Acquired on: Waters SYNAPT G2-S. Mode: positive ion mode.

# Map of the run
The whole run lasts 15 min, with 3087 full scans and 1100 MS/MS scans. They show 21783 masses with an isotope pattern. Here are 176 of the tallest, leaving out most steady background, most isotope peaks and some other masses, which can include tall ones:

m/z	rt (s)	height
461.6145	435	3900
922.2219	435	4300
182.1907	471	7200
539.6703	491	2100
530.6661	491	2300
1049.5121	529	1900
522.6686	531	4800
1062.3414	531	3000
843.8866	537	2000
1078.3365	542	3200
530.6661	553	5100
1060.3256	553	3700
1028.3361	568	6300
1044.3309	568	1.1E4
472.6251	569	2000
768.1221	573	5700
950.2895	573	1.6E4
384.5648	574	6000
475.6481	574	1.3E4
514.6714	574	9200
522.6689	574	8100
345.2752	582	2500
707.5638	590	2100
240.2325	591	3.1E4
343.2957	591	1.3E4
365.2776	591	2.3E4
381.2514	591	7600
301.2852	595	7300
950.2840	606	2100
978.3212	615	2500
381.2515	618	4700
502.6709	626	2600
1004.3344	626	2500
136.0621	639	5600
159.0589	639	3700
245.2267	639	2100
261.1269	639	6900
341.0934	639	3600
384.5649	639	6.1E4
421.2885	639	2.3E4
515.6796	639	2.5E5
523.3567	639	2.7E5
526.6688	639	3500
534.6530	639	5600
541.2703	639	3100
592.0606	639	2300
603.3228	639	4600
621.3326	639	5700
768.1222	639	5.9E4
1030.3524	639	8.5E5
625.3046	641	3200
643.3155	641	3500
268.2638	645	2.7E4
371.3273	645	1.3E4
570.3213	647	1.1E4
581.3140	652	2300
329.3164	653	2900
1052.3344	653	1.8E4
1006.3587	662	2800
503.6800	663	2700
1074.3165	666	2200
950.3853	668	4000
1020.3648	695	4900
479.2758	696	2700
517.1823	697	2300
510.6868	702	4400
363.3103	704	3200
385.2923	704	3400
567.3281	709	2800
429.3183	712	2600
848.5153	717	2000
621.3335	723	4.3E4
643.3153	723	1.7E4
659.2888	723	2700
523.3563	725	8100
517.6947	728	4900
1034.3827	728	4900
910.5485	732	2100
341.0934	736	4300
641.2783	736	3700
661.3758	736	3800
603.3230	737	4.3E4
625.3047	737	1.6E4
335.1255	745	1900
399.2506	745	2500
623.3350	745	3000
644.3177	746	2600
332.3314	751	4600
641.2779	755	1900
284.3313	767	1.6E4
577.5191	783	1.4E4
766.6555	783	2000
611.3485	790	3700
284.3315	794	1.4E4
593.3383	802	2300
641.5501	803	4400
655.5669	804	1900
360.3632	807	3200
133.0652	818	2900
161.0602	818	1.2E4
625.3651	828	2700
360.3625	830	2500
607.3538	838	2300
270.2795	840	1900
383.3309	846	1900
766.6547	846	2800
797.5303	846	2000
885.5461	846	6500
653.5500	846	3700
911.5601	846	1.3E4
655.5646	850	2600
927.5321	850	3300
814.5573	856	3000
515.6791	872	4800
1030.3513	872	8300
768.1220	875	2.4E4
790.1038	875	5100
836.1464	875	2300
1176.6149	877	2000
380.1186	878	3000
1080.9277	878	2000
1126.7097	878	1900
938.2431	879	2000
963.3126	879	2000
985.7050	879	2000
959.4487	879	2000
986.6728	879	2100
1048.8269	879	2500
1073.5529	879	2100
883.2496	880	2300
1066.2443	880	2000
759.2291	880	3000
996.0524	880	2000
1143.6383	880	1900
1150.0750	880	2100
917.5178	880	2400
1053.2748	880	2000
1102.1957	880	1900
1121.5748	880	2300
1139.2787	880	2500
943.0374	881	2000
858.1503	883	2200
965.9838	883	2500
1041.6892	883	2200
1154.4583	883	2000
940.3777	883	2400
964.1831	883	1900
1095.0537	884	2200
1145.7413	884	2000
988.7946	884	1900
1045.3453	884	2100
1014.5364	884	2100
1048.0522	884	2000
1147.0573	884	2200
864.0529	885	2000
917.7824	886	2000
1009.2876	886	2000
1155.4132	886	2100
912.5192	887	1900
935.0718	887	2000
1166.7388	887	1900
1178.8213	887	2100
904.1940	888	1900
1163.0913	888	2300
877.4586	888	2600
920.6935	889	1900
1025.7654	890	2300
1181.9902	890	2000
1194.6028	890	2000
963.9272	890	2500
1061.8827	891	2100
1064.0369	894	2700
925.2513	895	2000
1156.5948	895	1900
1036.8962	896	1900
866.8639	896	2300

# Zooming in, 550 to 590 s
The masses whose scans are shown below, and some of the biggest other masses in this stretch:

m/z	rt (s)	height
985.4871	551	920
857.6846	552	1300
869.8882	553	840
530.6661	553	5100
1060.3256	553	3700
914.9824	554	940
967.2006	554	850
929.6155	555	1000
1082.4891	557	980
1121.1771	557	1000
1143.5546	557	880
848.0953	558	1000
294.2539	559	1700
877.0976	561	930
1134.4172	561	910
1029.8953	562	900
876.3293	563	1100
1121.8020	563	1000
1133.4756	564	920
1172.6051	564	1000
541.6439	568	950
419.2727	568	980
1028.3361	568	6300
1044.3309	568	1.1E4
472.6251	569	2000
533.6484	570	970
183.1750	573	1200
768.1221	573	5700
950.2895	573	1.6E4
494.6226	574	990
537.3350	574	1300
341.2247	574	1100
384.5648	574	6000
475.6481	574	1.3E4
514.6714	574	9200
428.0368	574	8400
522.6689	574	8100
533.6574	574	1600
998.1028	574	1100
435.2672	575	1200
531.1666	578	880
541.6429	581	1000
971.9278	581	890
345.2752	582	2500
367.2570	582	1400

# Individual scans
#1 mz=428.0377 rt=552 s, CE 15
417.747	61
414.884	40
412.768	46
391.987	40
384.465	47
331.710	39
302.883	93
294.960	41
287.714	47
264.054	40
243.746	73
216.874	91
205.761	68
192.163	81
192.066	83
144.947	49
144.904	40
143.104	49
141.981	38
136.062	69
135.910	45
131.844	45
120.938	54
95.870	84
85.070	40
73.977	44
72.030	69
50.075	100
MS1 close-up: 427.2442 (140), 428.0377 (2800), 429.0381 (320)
Composition C10H16N5O10P2+; not identified further. A better scan would help confirm this. Some main peaks are unassigned, so the spectrum may be mixed.

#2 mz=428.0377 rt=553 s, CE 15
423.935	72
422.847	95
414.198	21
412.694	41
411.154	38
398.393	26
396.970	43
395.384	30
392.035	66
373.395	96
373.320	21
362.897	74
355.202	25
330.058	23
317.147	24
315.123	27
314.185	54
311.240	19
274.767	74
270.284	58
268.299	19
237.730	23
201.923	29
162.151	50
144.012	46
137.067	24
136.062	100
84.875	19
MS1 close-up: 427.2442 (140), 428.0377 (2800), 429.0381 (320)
Composition C10H16N5O10P2+; not identified further. A better scan would help confirm this. Some main peaks are unassigned, so the spectrum may be mixed.

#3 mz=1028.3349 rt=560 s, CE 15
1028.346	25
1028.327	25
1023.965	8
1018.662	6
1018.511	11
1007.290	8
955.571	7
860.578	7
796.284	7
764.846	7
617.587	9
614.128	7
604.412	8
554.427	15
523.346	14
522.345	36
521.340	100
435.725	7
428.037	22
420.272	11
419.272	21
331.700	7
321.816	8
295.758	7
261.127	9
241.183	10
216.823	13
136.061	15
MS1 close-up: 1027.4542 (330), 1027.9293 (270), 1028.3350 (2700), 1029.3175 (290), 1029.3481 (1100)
Likely formula C39H64N7O17P3S ([M+H]+, ion C39H65N7O17P3S+). Some main peaks are unassigned, so the spectrum may be mixed.

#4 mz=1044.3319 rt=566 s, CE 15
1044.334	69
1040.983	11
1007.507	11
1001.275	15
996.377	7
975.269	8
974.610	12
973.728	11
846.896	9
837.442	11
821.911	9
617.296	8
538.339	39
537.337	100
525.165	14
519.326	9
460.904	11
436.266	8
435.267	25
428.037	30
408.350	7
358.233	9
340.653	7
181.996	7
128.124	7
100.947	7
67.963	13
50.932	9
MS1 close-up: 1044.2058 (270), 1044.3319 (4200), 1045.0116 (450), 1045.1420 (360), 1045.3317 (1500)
Ion formula probably C39H65N7O18P3S+. Some main peaks are unassigned, so the spectrum may be mixed.

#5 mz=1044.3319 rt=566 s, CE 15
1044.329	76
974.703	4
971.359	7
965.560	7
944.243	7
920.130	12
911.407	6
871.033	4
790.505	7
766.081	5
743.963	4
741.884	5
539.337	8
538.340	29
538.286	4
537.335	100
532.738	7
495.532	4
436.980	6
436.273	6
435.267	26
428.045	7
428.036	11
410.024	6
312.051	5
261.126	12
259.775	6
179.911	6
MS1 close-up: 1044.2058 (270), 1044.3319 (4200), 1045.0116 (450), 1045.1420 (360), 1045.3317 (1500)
Likely formula C39H64N7O18P3S ([M+H]+, ion C39H65N7O18P3S+). Some main peaks are unassigned, so the spectrum may be mixed.

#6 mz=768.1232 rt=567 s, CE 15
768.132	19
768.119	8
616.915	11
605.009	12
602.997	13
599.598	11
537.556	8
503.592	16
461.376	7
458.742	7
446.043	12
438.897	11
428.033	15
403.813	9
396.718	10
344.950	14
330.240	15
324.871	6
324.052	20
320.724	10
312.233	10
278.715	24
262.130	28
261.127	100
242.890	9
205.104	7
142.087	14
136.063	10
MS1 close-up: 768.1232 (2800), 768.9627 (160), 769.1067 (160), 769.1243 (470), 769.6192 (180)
[M+H]+ of C21H36N7O16P3S; best candidate, uncertain: Coenzyme a, CC(C)(COP(=O)(O)OP(=O)(O)OCC1OC(n2cnc3c(N)ncnc32)C(O)C1OP(=O)(O)O)C(O)C(=O)NCCC(=O)NCCS. (p = 0.56). Class: Purine nucleotides.
Peak formulas, by exact mass:
142.087 C7H12NO2+
242.890 C3HO7P2S+
768.119 precursor
Structure candidates for C21H36N7O16P3S [M+H]+, most likely first:
Coenzyme a, CC(C)(COP(=O)(O)OP(=O)(O)OCC1OC(n2cnc3c(N)ncnc32)C(O)C1OP(=O)(O)O)C(O)C(=O)NCCC(=O)NCCS: 0.56
CC(C)(COP(=O)(O)OP(=O)(O)OCC1OC(n2cnc3c(N)ncnc32)C(OP(=O)(O)O)C1O)C(O)C(=O)NCCC(=O)NCCS: 0.22
CC(C)(CC(O)C(=O)NCCC(=O)NCCS)OP(=O)(O)OP(=O)(O)OCC1OC(n2cnc3c(N)ncnc32)C(O)C1OP(=O)(O)O: 0.11
CC(C)(COP(=O)(OCC1OC(n2cnc3c(N)ncnc32)C(O)C1OP(=O)(O)O)OP(=O)(O)O)C(O)C(=O)NCCC(=O)NCCS: 0.04
something else: 0.07

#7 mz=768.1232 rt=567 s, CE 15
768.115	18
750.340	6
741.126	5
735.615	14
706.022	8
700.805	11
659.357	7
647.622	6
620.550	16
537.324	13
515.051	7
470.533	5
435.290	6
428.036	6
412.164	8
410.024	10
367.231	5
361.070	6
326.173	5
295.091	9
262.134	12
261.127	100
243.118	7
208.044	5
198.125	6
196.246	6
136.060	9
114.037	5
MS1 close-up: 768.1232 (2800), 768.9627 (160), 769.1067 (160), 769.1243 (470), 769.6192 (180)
Coenzyme a, CC(C)(COP(=O)(O)OP(=O)(O)OCC1OC(n2cnc3c(N)ncnc32)C(O)C1OP(=O)(O)O)C(O)C(=O)NCCC(=O)NCCS or a close isomer (C21H36N7O16P3S, [M+H]+). (p = 1.00). Class: Purine nucleotides.
Peak formulas, by exact mass:
114.037 C5H8NS+
768.115 precursor
Structure candidates for C21H36N7O16P3S [M+H]+, most likely first:
Coenzyme a, CC(C)(COP(=O)(O)OP(=O)(O)OCC1OC(n2cnc3c(N)ncnc32)C(O)C1OP(=O)(O)O)C(O)C(=O)NCCC(=O)NCCS: 0.32
CC(C)(COP(=O)(O)OP(=O)(O)OCC1OC(n2cnc3c(N)ncnc32)C(OP(=O)(O)O)C1O)C(O)C(=O)NCCC(=O)NCCS: 0.24
CC(C)(CC(O)C(=O)NCCC(=O)NCCS)OP(=O)(O)OP(=O)(O)OCC1OC(n2cnc3c(N)ncnc32)C(O)C1OP(=O)(O)O: 0.13
CC(C)(COP(=O)(OCC1OC(n2cnc3c(N)ncnc32)C(O)C1OP(=O)(O)O)OP(=O)(O)O)C(O)C(=O)NCCC(=O)NCCS: 0.04
something else: 0.27

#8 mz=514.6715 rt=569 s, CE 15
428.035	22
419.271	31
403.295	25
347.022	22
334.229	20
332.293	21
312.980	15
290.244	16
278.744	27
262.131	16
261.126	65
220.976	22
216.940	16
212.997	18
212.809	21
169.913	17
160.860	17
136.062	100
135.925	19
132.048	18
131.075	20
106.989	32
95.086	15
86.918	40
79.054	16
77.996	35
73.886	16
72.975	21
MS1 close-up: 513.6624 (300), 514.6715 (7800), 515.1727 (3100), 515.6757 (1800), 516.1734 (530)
No formula scored well. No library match.

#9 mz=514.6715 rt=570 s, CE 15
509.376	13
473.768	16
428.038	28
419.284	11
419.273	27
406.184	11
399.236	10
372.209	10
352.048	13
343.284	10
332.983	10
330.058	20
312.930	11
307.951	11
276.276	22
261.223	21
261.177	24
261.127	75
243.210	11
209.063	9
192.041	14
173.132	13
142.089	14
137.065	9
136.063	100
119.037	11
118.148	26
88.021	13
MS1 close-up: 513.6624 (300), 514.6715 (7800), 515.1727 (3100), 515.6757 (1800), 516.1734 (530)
No formula scored well. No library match.

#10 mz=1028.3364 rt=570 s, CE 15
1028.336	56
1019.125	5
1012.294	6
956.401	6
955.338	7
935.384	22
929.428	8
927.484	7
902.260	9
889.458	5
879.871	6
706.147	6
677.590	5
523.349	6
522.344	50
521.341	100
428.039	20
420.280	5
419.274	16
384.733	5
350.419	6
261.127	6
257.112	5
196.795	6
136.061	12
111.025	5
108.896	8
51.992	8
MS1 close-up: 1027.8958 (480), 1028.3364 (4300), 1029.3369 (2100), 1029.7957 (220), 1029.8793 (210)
Likely formula C39H64N7O17P3S ([M+H]+, ion C39H65N7O17P3S+). Some main peaks are unassigned, so the spectrum may be mixed.

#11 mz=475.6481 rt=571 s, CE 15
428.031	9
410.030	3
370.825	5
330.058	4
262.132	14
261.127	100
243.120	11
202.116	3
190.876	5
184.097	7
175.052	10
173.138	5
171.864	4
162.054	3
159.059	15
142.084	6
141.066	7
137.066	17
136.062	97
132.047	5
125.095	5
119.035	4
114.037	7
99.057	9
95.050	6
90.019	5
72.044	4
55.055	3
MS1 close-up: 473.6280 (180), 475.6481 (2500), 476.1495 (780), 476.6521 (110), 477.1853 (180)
Likely multiply charged ion. Another ion of the same compound would help confirm this. (p = 0.90)

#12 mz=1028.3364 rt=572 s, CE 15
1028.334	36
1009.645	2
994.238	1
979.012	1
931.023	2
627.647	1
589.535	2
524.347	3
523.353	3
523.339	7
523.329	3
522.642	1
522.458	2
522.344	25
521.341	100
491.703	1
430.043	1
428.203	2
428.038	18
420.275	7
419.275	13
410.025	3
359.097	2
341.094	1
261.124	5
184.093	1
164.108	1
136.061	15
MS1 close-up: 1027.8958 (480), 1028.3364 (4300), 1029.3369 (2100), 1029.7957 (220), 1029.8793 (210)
Composition C39H65N7O17P3S+; not identified further. Some main peaks are unassigned, so the spectrum may be mixed.

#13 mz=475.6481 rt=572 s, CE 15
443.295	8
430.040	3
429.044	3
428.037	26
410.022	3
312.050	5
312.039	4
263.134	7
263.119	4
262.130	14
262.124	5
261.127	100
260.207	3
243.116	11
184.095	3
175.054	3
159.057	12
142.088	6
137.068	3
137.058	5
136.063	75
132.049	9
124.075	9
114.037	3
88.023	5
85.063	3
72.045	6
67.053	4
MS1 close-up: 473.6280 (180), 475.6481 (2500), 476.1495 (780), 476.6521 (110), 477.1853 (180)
Likely multiply charged ion. Another ion of the same compound would help confirm this. (p = 0.90)

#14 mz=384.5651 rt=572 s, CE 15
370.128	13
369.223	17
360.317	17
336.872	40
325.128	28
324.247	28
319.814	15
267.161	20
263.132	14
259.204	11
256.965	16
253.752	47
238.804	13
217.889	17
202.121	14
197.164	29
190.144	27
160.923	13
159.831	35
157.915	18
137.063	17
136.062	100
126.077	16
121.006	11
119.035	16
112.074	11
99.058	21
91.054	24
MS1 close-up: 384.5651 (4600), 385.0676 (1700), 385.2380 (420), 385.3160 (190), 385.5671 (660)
Likely multiply charged ion. Another ion of the same compound would help confirm this. (p = 0.90)

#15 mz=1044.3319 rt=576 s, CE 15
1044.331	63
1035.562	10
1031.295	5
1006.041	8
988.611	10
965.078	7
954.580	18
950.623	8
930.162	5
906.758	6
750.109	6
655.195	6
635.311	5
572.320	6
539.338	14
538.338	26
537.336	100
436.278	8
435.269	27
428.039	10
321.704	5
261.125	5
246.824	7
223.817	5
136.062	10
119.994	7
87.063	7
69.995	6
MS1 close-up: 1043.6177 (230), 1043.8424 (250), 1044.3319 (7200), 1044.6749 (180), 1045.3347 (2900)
Likely formula C39H64N7O18P3S ([M+H]+, ion C39H65N7O18P3S+). Some main peaks are unassigned, so the spectrum may be mixed.

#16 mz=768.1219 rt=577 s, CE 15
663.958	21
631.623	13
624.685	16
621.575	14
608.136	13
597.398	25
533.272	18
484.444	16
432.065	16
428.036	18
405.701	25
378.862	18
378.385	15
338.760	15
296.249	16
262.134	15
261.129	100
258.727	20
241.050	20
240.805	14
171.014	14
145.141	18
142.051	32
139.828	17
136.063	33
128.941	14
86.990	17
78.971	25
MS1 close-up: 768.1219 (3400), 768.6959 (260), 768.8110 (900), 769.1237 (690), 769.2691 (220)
[M+H]+ of C21H36N7O16P3S; best candidate, uncertain: Coenzyme a, CC(C)(COP(=O)(O)OP(=O)(O)OCC1OC(n2cnc3c(N)ncnc32)C(O)C1OP(=O)(O)O)C(O)C(=O)NCCC(=O)NCCS. (p = 0.56).
Peak formulas, by exact mass:
86.990 C3H3OS+
Structure candidates for C21H36N7O16P3S [M+H]+, most likely first:
Coenzyme a, CC(C)(COP(=O)(O)OP(=O)(O)OCC1OC(n2cnc3c(N)ncnc32)C(O)C1OP(=O)(O)O)C(O)C(=O)NCCC(=O)NCCS: 0.56
CC(C)(CC(O)C(=O)NCCC(=O)NCCS)OP(=O)(O)OP(=O)(O)OCC1OC(n2cnc3c(N)ncnc32)C(O)C1OP(=O)(O)O: 0.13
CC(C)(COP(=O)(O)OP(=O)(O)OCC1OC(n2cnc3c(N)ncnc32)C(OP(=O)(O)O)C1O)C(O)C(=O)NCCC(=O)NCCS: 0.10
CC(C)(COP(=O)(OCC1OC(n2cnc3c(N)ncnc32)C(O)C1OP(=O)(O)O)OP(=O)(O)O)C(O)C(=O)NCCC(=O)NCCS: 0.05
something else: 0.16

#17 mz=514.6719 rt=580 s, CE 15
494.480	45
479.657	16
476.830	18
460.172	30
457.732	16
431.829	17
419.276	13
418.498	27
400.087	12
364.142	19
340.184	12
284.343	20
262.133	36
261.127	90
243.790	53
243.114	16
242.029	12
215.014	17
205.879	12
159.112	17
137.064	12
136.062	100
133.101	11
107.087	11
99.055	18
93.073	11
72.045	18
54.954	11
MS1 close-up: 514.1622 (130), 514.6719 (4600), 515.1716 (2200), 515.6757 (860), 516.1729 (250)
No formula scored well. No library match.

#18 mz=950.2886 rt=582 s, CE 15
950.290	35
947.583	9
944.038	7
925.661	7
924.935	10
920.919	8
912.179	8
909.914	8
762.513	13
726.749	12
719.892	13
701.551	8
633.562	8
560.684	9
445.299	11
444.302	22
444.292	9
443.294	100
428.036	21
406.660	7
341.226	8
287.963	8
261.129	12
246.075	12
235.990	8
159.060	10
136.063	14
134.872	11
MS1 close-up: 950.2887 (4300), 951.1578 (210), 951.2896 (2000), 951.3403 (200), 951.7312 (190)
Likely formula C33H58N7O17P3S ([M+H]+, ion C33H59N7O17P3S+). (p = 0.74).
Structure candidates for C33H58N7O17P3S [M+H]+, most likely first:
dodecanoyl-CoA, CCCCCCCCCCCC(=O)SCCNC(=O)CCNC(=O)C(O)C(C)(C)COP(=O)(O)OP(=O)(O)OCC1OC(n2cnc3c(N)ncnc32)C(O)C1OP(=O)(O)O: 0.38
3-methylundecanoyl-CoA, CCCCCCCCC(C)CC(=O)SCCNC(=O)CCNC(=O)C(O)C(C)(C)COP(=O)(O)OP(=O)(O)OCC1OC(n2cnc3c(N)ncnc32)C(O)C1OP(=O)(O)O: 0.12
CC(C)CCCCCCCCC(=O)SCCNC(=O)CCNC(=O)C(O)C(C)(C)COP(=O)(O)OP(=O)(O)OCC1OC(n2cnc3c(N)ncnc32)C(O)C1OP(=O)(O)O: 0.08
something else: 0.42

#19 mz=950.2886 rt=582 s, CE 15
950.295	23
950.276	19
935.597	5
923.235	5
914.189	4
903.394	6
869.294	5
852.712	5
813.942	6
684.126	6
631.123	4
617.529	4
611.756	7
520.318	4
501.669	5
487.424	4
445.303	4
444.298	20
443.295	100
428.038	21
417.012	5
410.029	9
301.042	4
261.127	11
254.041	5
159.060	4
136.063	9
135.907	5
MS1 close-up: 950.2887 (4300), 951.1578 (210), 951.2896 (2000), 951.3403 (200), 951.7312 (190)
Tentatively dodecanoyl-CoA, CCCCCCCCCCCC(=O)SCCNC(=O)CCNC(=O)C(O)C(C)(C)COP(=O)(O)OP(=O)(O)OCC1OC(n2cnc3c(N)ncnc32)C(O)C1OP(=O)(O)O or a related isomer (C33H58N7O17P3S, [M+H]+). (p = 0.52).
Structure candidates for C33H58N7O17P3S [M+H]+, most likely first:
dodecanoyl-CoA, CCCCCCCCCCCC(=O)SCCNC(=O)CCNC(=O)C(O)C(C)(C)COP(=O)(O)OP(=O)(O)OCC1OC(n2cnc3c(N)ncnc32)C(O)C1OP(=O)(O)O: 0.21
CC(C)CCCCCCCCC(=O)SCCNC(=O)CCNC(=O)C(O)C(C)(C)COP(=O)(O)OP(=O)(O)OCC1OC(n2cnc3c(N)ncnc32)C(O)C1OP(=O)(O)O: 0.04
CCCCCC(C)CCCCC(=O)SCCNC(=O)CCNC(=O)C(O)C(C)(C)COP(=O)(O)OP(=O)(O)OCC1OC(n2cnc3c(N)ncnc32)C(O)C1OP(=O)(O)O: 0.03
something else: 0.72

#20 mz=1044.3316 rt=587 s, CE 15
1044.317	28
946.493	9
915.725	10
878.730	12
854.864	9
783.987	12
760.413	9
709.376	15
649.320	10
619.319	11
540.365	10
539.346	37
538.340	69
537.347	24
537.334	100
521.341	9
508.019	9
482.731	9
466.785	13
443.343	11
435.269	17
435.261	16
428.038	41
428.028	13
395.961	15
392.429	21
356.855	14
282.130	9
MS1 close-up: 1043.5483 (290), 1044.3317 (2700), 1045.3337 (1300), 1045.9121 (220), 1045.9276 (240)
Likely formula C39H64N7O18P3S ([M+H]+, ion C39H65N7O18P3S+). Some main peaks are unassigned, so the spectrum may be mixed.

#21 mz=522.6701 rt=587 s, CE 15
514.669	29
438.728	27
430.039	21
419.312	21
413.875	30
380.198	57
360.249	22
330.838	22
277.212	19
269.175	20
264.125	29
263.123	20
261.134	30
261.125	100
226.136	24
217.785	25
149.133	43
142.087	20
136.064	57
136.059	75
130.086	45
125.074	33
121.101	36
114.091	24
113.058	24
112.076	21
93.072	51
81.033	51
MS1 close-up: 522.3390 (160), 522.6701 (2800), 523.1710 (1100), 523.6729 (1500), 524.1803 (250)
No formula scored well. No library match.

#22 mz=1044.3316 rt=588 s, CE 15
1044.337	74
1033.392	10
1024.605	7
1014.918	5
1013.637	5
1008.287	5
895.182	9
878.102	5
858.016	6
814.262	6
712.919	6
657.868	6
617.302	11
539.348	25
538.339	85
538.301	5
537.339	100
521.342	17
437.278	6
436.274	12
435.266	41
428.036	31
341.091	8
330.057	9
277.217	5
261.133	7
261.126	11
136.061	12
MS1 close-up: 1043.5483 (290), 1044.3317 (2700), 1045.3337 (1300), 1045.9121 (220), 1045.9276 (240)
Composition C39H65N7O18P3S+; not identified further. Some main peaks are unassigned, so the spectrum may be mixed.

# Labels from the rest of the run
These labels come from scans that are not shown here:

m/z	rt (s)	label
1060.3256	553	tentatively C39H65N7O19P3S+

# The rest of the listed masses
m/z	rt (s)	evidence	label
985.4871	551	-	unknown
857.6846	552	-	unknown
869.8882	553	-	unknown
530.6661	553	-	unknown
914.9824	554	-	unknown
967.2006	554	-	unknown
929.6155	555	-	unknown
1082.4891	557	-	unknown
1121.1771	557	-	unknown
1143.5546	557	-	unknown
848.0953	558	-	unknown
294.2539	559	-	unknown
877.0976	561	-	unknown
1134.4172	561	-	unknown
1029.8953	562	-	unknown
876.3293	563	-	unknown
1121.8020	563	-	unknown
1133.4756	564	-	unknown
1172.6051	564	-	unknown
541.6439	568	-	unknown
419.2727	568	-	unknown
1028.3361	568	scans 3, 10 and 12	probably C39H64N7O17P3S [M+H]+ (the spectrum may be mixed)
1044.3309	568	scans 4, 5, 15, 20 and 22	probably C39H64N7O18P3S [M+H]+ (the spectrum may be mixed)
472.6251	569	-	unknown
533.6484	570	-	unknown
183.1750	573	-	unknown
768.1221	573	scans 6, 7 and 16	Coenzyme a or an isomer, C21H36N7O16P3S [M+H]+
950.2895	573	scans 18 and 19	tentatively dodecanoyl-CoA or an isomer, C33H58N7O17P3S [M+H]+
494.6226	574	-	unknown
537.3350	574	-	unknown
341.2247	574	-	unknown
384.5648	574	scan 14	probably a multiply charged ion
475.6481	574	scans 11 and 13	probably a multiply charged ion
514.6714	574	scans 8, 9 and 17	unknown
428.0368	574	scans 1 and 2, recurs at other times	probably C10H16N5O10P2+ (the spectrum may be mixed) (perhaps background, or a peak's tail)
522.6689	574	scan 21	unknown
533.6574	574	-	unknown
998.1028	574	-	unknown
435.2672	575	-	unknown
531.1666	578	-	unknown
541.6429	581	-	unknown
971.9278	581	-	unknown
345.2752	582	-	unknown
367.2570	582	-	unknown